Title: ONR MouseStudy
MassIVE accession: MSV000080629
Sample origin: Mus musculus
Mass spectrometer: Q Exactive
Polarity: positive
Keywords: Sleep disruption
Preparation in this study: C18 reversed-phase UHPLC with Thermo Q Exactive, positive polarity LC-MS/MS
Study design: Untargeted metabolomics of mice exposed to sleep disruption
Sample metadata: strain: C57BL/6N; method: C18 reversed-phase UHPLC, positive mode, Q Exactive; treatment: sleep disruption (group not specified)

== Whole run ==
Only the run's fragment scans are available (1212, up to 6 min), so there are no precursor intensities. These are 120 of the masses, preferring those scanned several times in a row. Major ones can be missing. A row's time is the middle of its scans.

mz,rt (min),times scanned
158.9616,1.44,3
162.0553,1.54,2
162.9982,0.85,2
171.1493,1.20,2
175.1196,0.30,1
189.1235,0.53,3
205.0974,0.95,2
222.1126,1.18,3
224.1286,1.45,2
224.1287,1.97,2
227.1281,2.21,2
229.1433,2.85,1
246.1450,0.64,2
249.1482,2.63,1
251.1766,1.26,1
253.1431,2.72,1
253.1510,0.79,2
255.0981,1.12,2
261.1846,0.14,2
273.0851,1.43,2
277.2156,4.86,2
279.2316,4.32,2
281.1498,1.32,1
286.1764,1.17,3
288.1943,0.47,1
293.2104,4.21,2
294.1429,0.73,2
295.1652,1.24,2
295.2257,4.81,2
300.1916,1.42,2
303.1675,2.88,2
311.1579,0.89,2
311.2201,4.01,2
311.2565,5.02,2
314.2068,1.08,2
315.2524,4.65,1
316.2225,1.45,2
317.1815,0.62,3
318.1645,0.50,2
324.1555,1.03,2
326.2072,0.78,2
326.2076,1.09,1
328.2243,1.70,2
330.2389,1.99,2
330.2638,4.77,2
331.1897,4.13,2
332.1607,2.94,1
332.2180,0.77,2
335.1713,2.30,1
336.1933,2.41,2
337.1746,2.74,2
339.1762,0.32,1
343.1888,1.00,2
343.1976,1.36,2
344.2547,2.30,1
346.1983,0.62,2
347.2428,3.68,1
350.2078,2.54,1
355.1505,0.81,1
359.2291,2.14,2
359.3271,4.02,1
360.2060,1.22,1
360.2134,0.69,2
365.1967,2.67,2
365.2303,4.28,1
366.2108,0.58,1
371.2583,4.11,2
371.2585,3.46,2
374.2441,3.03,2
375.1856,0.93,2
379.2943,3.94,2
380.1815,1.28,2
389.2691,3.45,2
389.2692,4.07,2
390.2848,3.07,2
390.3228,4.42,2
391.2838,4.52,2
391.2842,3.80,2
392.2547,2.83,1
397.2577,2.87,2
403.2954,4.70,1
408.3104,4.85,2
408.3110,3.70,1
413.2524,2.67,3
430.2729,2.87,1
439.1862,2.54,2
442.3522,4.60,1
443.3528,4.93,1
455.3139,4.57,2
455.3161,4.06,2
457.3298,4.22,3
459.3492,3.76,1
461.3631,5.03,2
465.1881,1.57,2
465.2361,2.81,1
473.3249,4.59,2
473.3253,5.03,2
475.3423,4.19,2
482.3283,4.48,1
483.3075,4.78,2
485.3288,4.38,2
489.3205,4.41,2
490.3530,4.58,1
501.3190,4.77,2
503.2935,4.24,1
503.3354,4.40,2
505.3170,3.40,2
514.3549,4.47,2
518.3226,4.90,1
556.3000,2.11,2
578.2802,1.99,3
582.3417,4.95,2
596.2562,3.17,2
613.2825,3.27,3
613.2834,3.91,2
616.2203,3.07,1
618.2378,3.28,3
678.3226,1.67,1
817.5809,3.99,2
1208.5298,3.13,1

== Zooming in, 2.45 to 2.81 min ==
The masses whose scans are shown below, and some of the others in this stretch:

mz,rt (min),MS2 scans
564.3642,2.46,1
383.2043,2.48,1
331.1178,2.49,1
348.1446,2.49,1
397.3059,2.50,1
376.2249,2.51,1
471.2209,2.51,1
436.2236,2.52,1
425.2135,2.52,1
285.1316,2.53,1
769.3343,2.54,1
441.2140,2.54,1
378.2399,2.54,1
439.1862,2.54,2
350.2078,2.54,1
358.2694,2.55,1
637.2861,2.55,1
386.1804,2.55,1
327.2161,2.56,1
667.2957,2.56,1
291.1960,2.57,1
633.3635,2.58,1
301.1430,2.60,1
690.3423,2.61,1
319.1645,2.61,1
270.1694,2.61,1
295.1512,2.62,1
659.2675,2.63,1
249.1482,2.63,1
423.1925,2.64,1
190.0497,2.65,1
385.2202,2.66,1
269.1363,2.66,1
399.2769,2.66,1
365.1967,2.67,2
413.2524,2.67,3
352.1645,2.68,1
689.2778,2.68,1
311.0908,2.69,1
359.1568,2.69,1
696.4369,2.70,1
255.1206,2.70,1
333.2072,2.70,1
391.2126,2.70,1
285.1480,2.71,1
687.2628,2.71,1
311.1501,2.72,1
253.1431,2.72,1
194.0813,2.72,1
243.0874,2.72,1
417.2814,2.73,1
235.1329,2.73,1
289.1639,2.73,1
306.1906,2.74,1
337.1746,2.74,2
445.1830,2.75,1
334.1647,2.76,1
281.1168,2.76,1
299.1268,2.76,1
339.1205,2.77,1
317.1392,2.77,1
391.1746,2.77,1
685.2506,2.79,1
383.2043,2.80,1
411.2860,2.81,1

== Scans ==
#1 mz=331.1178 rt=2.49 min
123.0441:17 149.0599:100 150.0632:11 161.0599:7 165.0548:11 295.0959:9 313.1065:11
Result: Assigned product ions: 313.1065 C18H17O5+, 165.0548 C9H9O3+, 149.0599 C9H9O2+, 123.0441 C7H7O2+. Likely formula C18H18O6 ([M+H]+, ion C18H19O6+). Estimated probability 0.99.
Structure candidates for C18H18O6 [M+H]+, most likely first:
- 3,4-bis[(3,4-dihydroxyphenyl)methyl]oxolan-2-one, O=C1OCC(Cc2ccc(O)c(O)c2)C1Cc1ccc(O)c(O)c1 (13%)
- O=C1OCC(Cc2cc(O)cc(O)c2)C1Cc1cc(O)cc(O)c1 (in silico) (6%)
- none of these (81%)

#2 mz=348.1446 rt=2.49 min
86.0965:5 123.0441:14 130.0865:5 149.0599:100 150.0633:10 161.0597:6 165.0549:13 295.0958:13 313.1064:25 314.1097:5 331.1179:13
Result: Elutes with scan 1, and the two masses fit one molecule, C18H18O6, as [M+H]+ there and [M+NH4]+ here. That would make the ion C18H22NO6+.

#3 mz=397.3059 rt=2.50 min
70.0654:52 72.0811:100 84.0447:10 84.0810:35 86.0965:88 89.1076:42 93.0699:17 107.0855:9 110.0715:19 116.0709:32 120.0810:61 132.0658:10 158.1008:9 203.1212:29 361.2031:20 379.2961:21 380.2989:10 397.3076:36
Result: Fragments: 86.0965 C5H12N+, 72.0811 C4H10N+. Best ion formula, uncertain: C22H41N2O4+. Estimated probability 0.75.

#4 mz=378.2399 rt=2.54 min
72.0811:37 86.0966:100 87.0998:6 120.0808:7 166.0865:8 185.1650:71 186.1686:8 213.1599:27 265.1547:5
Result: Assigned ions: 213.1599 C11H21N2O2+, 185.1650 C10H21N2O+, 166.0865 C9H12NO2+, 120.0808 C8H10N+, 86.0966 C5H12N+, 72.0811 C4H10N+. Likely formula C20H31N3O4 ([M+H]+, ion C20H32N3O4+). Estimated probability 0.99. Class: Polypeptides.
Structure candidates for C20H31N3O4 [M+H]+, most likely first:
- Ile-Val-Phe, CCC(C)C(N)C(=O)NC(C(=O)NC(Cc1ccccc1)C(=O)O)C(C)C (44%)
- Leu-Val-Phe, CC(C)CC(N)C(=O)NC(C(=O)NC(Cc1ccccc1)C(=O)O)C(C)C (4%)
- Val-Ile-Phe, CCC(C)C(NC(=O)C(N)C(C)C)C(=O)NC(Cc1ccccc1)C(=O)O (3%)
- none of these (49%)

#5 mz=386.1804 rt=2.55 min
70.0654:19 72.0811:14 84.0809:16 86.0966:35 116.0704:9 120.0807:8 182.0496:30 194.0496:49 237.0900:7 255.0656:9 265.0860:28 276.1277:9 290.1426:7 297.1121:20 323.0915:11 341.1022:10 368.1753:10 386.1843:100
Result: By mass alone: 116.0704 C5H10NO2+, 86.0966 C5H12N+, 84.0809 C5H10N+, 72.0811 C4H10N+, 70.0654 C4H8N+. Possible markers: 86.0966 (leucine or isoleucine immonium), 84.0809 (lysine or pipecolate immonium), 70.0654 (proline immonium). No formula scored well. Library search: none.

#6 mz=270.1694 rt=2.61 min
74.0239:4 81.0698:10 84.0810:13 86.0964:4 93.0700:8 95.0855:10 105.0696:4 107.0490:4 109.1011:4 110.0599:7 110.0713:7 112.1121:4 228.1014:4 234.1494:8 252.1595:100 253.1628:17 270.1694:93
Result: Assigned ions: 252.1595 C14H22NO3+, 95.0855 C7H11+, 84.0810 C5H10N+, 81.0698 C6H9+. Ion formula C14H24NO4+; adduct and structure open. Estimated probability 0.99.

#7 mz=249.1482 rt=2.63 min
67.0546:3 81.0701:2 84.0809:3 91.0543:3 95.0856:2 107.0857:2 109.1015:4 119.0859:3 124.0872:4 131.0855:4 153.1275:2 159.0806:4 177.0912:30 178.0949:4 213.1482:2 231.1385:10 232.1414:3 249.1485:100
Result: Assigned product ions: 231.1385 C15H19O2+, 177.0912 C11H13O2+, 131.0855 C10H11+, 109.1015 C8H13+. Formula only (level 4): ion C15H21O3+; adduct uncertain.

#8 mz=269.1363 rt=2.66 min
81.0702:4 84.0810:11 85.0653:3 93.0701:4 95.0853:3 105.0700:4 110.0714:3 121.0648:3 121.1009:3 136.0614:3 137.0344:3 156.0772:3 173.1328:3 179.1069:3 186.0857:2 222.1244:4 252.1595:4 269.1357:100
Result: By mass alone: 121.1009 C9H13+, 105.0700 C8H9+, 93.0701 C7H9+, 84.0810 C5H10N+, 81.0702 C6H9+. Possible markers: 84.0810 (lysine or pipecolate immonium). No formula scored well. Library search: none.

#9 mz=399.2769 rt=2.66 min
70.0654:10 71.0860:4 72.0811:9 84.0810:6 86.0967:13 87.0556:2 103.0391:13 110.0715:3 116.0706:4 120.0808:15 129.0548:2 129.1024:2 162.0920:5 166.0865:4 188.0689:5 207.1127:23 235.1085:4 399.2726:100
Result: By mass alone: 120.0808 C8H10N+, 103.0391 C4H7O3+, 86.0967 C5H12N+, 72.0811 C4H10N+, 70.0654 C4H8N+. Possible markers: 120.0808 (phenylalanine immonium), 86.0967 (leucine or isoleucine immonium), 70.0654 (proline immonium). No formula scored well. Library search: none.

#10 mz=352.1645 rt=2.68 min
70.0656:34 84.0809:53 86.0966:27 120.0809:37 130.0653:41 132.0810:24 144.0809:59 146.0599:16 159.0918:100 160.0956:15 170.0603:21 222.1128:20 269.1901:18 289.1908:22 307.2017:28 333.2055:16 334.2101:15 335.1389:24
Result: Mass differences fit NH3 to 335.1389. Assigned product ions: 159.0918 C10H11N2+, 144.0809 C10H10N+. [M+H]+ of C20H21N3O3; probably Trp-Phe, NC(Cc1c[nH]c2ccccc12)C(=O)NC(Cc1ccccc1)C(=O)O or a near isomer. Estimated probability 0.80.

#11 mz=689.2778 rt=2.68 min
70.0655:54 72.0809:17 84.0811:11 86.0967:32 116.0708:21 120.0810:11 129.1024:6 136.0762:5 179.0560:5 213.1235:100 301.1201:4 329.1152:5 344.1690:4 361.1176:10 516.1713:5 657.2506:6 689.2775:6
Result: Best ion formula, uncertain: C34H42N4NaO10+. Another ion of the same compound would help confirm this. Estimated probability 0.72.

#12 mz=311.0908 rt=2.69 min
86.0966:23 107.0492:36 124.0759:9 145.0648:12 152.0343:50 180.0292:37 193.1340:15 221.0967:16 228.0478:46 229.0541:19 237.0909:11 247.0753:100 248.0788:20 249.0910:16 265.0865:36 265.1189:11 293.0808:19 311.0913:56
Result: Likely calcium adduct ion: CaC12H19N2O5+. Estimated probability 0.54.

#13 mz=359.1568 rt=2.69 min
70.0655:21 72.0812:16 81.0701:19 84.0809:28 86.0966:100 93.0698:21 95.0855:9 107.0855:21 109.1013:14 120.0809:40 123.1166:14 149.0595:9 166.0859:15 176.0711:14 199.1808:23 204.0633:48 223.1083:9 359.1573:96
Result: Likely formula C17H24N2O5 ([M+Na]+, ion C17H24N2NaO5+). This scan alone may not settle the call. Estimated probability 0.73.

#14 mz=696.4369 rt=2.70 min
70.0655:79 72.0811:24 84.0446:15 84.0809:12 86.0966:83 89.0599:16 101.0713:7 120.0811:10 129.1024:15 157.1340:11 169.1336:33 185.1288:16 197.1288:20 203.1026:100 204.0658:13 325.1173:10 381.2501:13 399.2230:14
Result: Ion formula C30H66NO16+; adduct and structure open. This scan alone may not settle the call. Estimated probability 0.97.

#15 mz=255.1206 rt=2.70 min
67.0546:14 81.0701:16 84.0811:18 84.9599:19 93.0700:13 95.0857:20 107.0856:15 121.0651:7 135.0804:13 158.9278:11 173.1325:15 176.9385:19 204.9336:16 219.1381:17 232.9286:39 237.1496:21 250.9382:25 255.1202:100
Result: By mass alone: 95.0857 C7H11+, 93.0700 C7H9+, 84.0811 C5H10N+, 81.0701 C6H9+, 67.0546 C5H7+. Possible markers: 84.0811 (lysine or pipecolate immonium). No formula scored well. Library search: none.

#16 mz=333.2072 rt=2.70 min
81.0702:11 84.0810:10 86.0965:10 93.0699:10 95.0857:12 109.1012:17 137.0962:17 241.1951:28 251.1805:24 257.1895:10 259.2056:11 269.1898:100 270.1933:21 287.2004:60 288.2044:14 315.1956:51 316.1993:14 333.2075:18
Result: Mass differences fit H2O to 315.1956, CH2O2 to 287.2004, CH2O2 + H2O to 269.1898, C2H2O3 to 259.2056. By mass alone: 109.1012 C8H13+, 95.0857 C7H11+, 93.0699 C7H9+, 84.0810 C5H10N+, 81.0702 C6H9+. No formula scored well. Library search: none.

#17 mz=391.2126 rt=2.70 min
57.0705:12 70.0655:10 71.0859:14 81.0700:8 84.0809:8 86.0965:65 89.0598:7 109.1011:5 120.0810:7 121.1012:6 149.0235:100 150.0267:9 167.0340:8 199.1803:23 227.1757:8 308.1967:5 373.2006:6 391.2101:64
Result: By mass alone: 86.0965 C5H12N+, 81.0700 C6H9+, 71.0859 C5H11+, 70.0655 C4H8N+, 57.0705 C4H9+. Possible markers: 86.0965 (leucine or isoleucine immonium). No formula scored well. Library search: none.

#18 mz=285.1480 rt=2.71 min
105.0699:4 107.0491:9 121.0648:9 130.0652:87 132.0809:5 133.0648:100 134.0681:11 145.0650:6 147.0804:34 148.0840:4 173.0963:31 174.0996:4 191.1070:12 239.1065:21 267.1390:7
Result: Mass differences fit C2H6O to 239.1065. Fragment formulas: 239.1065 C16H15O2+, 173.0963 C12H13O+, 147.0804 C10H11O+, 133.0648 C9H9O+. Likely formula C18H20O3 ([M+H]+, ion C18H21O3+). Estimated probability 0.78.
Structure candidates for C18H20O3 [M+H]+, most likely first:
- CC1c2cc(CCCO)ccc2OC1c1ccc(O)cc1 (10%)
- CC(O)Cc1ccc2c(c1)C(C)C(c1ccc(O)cc1)O2 (4%)
- none of these (86%)

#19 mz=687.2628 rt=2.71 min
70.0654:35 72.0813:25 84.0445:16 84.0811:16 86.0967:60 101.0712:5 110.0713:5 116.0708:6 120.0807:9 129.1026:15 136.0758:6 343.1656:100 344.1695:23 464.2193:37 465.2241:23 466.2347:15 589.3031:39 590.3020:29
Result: Best ion formula, uncertain: C34H40N4NaO10+. Another ion of the same compound would help confirm this. Estimated probability 0.68.

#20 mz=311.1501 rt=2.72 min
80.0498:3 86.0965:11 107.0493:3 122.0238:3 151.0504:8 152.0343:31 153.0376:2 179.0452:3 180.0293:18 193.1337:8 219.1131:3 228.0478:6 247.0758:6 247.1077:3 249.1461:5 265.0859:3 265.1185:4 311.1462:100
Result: By mass alone: 86.0965 C5H12N+, 80.0498 C5H6N+. Possible markers: 86.0965 (leucine or isoleucine immonium). No formula scored well. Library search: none.

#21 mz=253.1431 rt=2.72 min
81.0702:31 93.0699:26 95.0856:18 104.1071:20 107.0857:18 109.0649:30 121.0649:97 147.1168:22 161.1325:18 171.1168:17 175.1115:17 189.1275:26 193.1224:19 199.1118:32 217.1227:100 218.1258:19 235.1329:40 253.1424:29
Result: Assigned product ions: 235.1329 C14H19O3+, 217.1227 C14H17O2+, 199.1118 C14H15O+, 121.0649 C8H9O+, 109.0649 C7H9O+, 81.0702 C6H9+. Ion formula C14H21O4+; adduct and structure open. Estimated probability 1.00.

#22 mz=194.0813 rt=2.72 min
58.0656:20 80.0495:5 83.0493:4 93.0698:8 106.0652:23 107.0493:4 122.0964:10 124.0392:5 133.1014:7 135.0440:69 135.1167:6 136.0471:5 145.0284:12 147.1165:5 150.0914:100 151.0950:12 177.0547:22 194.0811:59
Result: Mass differences fit NH3 to 177.0547, CO2 to 150.0914. Assigned ions: 150.0914 C9H12NO+, 135.0440 C8H7O2+. Best ion formula, uncertain: C10H12NO3+. Estimated probability 0.54.

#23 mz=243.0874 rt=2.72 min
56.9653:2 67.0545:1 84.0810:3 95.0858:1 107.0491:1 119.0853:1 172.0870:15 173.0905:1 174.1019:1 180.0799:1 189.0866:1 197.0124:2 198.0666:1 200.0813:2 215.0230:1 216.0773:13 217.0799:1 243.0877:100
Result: The precursor loses CHN (hydrogen cyanide) to 216.0773. Tentative: lumichrome (C12H10N4O2, [M+H]+), Cc1cc2nc3[nH]c(=O)[nH]c(=O)c3nc2cc1C, or a close isomer.

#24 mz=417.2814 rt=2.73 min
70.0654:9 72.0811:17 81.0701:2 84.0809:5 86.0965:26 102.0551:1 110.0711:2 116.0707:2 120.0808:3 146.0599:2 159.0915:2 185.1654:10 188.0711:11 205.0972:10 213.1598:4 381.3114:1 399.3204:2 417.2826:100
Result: By mass alone: 120.0808 C8H10N+, 86.0965 C5H12N+, 84.0809 C5H10N+, 72.0811 C4H10N+, 70.0654 C4H8N+. Possible markers: 86.0965 (leucine or isoleucine immonium), 84.0809 (lysine or pipecolate immonium), 70.0654 (proline immonium). No formula scored well. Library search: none.

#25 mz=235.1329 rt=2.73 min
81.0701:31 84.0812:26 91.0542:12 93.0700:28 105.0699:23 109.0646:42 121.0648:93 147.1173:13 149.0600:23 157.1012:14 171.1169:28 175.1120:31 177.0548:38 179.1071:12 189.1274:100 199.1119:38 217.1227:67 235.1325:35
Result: Mass differences fit H2O to 217.1227, 2 H2O to 199.1119, CH2O2 to 189.1274, C2H4O2 to 175.1120. By mass alone: 171.1169 C13H15+, 105.0699 C8H9+, 93.0700 C7H9+, 84.0812 C5H10N+, 81.0701 C6H9+. Possible markers: 84.0812 (lysine or pipecolate immonium). No formula scored well. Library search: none.

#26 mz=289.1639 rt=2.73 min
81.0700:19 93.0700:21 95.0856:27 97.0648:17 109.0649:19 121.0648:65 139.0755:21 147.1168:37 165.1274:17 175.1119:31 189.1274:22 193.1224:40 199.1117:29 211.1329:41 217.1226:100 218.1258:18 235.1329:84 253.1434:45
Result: Peaks explained: 235.1329 C14H19O3+, 217.1226 C14H17O2+. Likely formula C14H24O6 ([M+H]+, ion C14H25O6+). Estimated probability 0.99.
Structure candidates for C14H24O6 [M+H]+, most likely first:
- 3,10-dihydroxy-4,9-dimethyldodec-6-enedioic acid, CC(CC=CCC(C)C(O)CC(=O)O)C(O)CC(=O)O (30%)
- none of these (70%)

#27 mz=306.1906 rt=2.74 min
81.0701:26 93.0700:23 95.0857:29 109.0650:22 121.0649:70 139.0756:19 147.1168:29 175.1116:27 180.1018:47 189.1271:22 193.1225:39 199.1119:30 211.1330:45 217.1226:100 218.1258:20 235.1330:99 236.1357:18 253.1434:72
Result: Appears at about the same time as scan 26, and together they fit one molecule, C14H24O6, as [M+H]+ there and [M+NH4]+ here. So this ion is probably C14H28NO6+.
Structure candidates for C14H24O6 [M+NH4]+, most likely first:
- 3,10-dihydroxy-4,9-dimethyldodec-6-enedioic acid, CC(CC=CCC(C)C(O)CC(=O)O)C(O)CC(=O)O (29%)
- none of these (71%)

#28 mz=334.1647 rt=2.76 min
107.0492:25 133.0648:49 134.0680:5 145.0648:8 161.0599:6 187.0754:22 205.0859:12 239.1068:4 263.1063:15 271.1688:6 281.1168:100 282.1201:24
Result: Peaks explained: 281.1168 C18H17O3+, 187.0754 C12H11O2+, 133.0648 C9H9O+, 107.0492 C7H7O+. Likely formula C18H20O5 ([M+NH4]+, ion C18H24NO5+). Estimated probability 0.97.

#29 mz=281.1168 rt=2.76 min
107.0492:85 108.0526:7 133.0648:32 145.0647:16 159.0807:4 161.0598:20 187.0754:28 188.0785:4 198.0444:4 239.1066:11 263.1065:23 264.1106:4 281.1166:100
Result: Elutes with scan 28, and the two masses fit one molecule, C18H20O5, as [M+NH4]+ there and [M+H-2H2O]+ here. The ion is then C18H17O3+.

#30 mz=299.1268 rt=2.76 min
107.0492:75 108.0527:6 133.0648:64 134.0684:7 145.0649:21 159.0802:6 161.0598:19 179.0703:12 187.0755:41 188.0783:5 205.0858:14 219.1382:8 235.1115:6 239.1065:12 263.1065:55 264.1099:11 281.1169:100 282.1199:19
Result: Appears at about the same time as scan 28, and together they fit one molecule, C18H20O5, as [M+NH4]+ there and [M+H-H2O]+ here. From this scan alone: Losses: H2O (water) to 281.1169, H4O2 (two waters) to 263.1065. C18H18O4, seen as [M+H]+. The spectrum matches Enterolactone, c1cc(O)cc(CC2COC(=O)C2Cc2cccc(O)c2)c1 (MSI level 2).

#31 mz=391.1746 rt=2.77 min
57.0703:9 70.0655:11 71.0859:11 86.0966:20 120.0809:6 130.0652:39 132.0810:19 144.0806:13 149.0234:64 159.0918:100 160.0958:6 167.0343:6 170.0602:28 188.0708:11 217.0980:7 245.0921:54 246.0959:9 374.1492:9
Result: Characteristic ions: 159.0918 tryptophan immonium, 130.0652 indolylmethyl (quinolinium). Putatively H-trp-trp-oh (C22H22N4O3, [M+H]+): NC(Cc1c[nH]c2ccccc12)C(=O)NC(Cc1c[nH]c2ccccc12)C(=O)O Regioisomers cannot be ruled out by MS2.

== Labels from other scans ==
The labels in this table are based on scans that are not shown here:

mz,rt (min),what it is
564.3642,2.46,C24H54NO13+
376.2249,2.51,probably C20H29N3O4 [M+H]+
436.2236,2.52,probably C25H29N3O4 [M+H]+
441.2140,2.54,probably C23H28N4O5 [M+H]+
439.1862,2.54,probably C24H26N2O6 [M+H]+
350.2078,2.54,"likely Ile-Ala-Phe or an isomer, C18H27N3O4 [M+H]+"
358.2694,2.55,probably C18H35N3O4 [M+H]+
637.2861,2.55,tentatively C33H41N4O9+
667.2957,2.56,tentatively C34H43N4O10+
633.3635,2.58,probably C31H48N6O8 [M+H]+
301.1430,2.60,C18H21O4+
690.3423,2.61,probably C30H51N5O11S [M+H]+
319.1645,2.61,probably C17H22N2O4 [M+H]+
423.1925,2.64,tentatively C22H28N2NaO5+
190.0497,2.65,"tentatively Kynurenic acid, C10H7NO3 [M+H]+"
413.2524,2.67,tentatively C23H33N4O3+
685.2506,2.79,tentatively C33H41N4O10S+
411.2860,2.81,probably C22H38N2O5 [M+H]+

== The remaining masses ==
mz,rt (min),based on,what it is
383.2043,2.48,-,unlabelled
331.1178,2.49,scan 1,probably C18H18O6 [M+H]+
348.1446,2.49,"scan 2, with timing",probably [M+NH4]+ of the molecule that gives 331.1178 (C18H18O6)
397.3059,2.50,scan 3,tentatively C22H41N2O4+
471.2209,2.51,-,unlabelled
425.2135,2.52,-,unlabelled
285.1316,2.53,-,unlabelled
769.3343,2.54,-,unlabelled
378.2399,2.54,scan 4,probably C20H31N3O4 [M+H]+
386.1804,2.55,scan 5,unlabelled
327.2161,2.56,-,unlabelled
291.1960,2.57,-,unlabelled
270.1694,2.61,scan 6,C14H24NO4+
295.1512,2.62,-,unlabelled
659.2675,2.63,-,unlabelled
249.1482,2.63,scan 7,C15H21O3+
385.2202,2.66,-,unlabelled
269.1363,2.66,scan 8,unlabelled
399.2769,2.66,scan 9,unlabelled
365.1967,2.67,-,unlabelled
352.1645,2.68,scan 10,"likely Trp-Phe or an isomer, C20H21N3O3 [M+H]+"
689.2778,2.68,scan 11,tentatively C34H42N4NaO10+
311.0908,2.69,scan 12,probably a calcium adduct ion
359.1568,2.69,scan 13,probably C17H24N2O5 [M+Na]+
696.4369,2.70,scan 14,probably C30H66NO16+
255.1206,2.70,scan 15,unlabelled
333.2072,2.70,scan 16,unlabelled
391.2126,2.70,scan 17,unlabelled
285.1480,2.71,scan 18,probably C18H20O3 [M+H]+
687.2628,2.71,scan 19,tentatively C34H40N4NaO10+
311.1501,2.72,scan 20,unlabelled
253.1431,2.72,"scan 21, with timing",probably [M+H-2H2O]+ of the molecule that gives 289.1639 (C14H24O6)
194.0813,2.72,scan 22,tentatively C10H12NO3+
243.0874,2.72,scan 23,"tentatively lumichrome or an isomer, C12H10N4O2 [M+H]+"
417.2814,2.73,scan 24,unlabelled
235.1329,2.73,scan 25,unlabelled
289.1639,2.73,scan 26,probably C14H24O6 [M+H]+
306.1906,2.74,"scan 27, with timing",probably [M+NH4]+ of the molecule that gives 289.1639 (C14H24O6)
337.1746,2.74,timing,probably [M+H]+ of the molecule that gives 359.1568 (C17H24N2O5)
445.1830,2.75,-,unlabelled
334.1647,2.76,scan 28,probably C18H20O5 [M+NH4]+
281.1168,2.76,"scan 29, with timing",probably [M+H-H2O]+ of the molecule that gives 299.1268 (putatively Enterolactone)
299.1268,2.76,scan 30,"putatively Enterolactone, C18H18O4 [M+H]+"
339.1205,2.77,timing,probably [M+Na]+ of the molecule that gives 334.1647 (C18H20O5)
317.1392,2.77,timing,probably [M+H]+ of the molecule that gives 334.1647 (C18H20O5)
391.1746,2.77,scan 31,"putatively H-trp-trp-oh, C22H22N4O3 [M+H]+"
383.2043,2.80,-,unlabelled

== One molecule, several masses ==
- At 2.49 min, 2 masses probably come from one molecule, C18H18O6: 331.1178 [M+H]+ and 348.1446 [M+NH4]+.
- At 2.69 min, 2 masses probably come from one molecule, C17H24N2O5: 359.1568 [M+Na]+ and 337.1746 [M+H]+.
- At 2.73 min, 3 masses probably come from one molecule, C14H24O6: 289.1639 [M+H]+, 306.1906 [M+NH4]+ and 253.1431 [M+H-2H2O]+.
- At 2.76 min, 3 masses probably come from one molecule, C18H20O5: 334.1647 [M+NH4]+, 317.1392 [M+H]+ and 339.1205 [M+Na]+.
- At 2.76 min, 2 masses probably come from one molecule, putatively Enterolactone (C18H18O4): 299.1268 [M+H]+ and 281.1168 [M+H-H2O]+.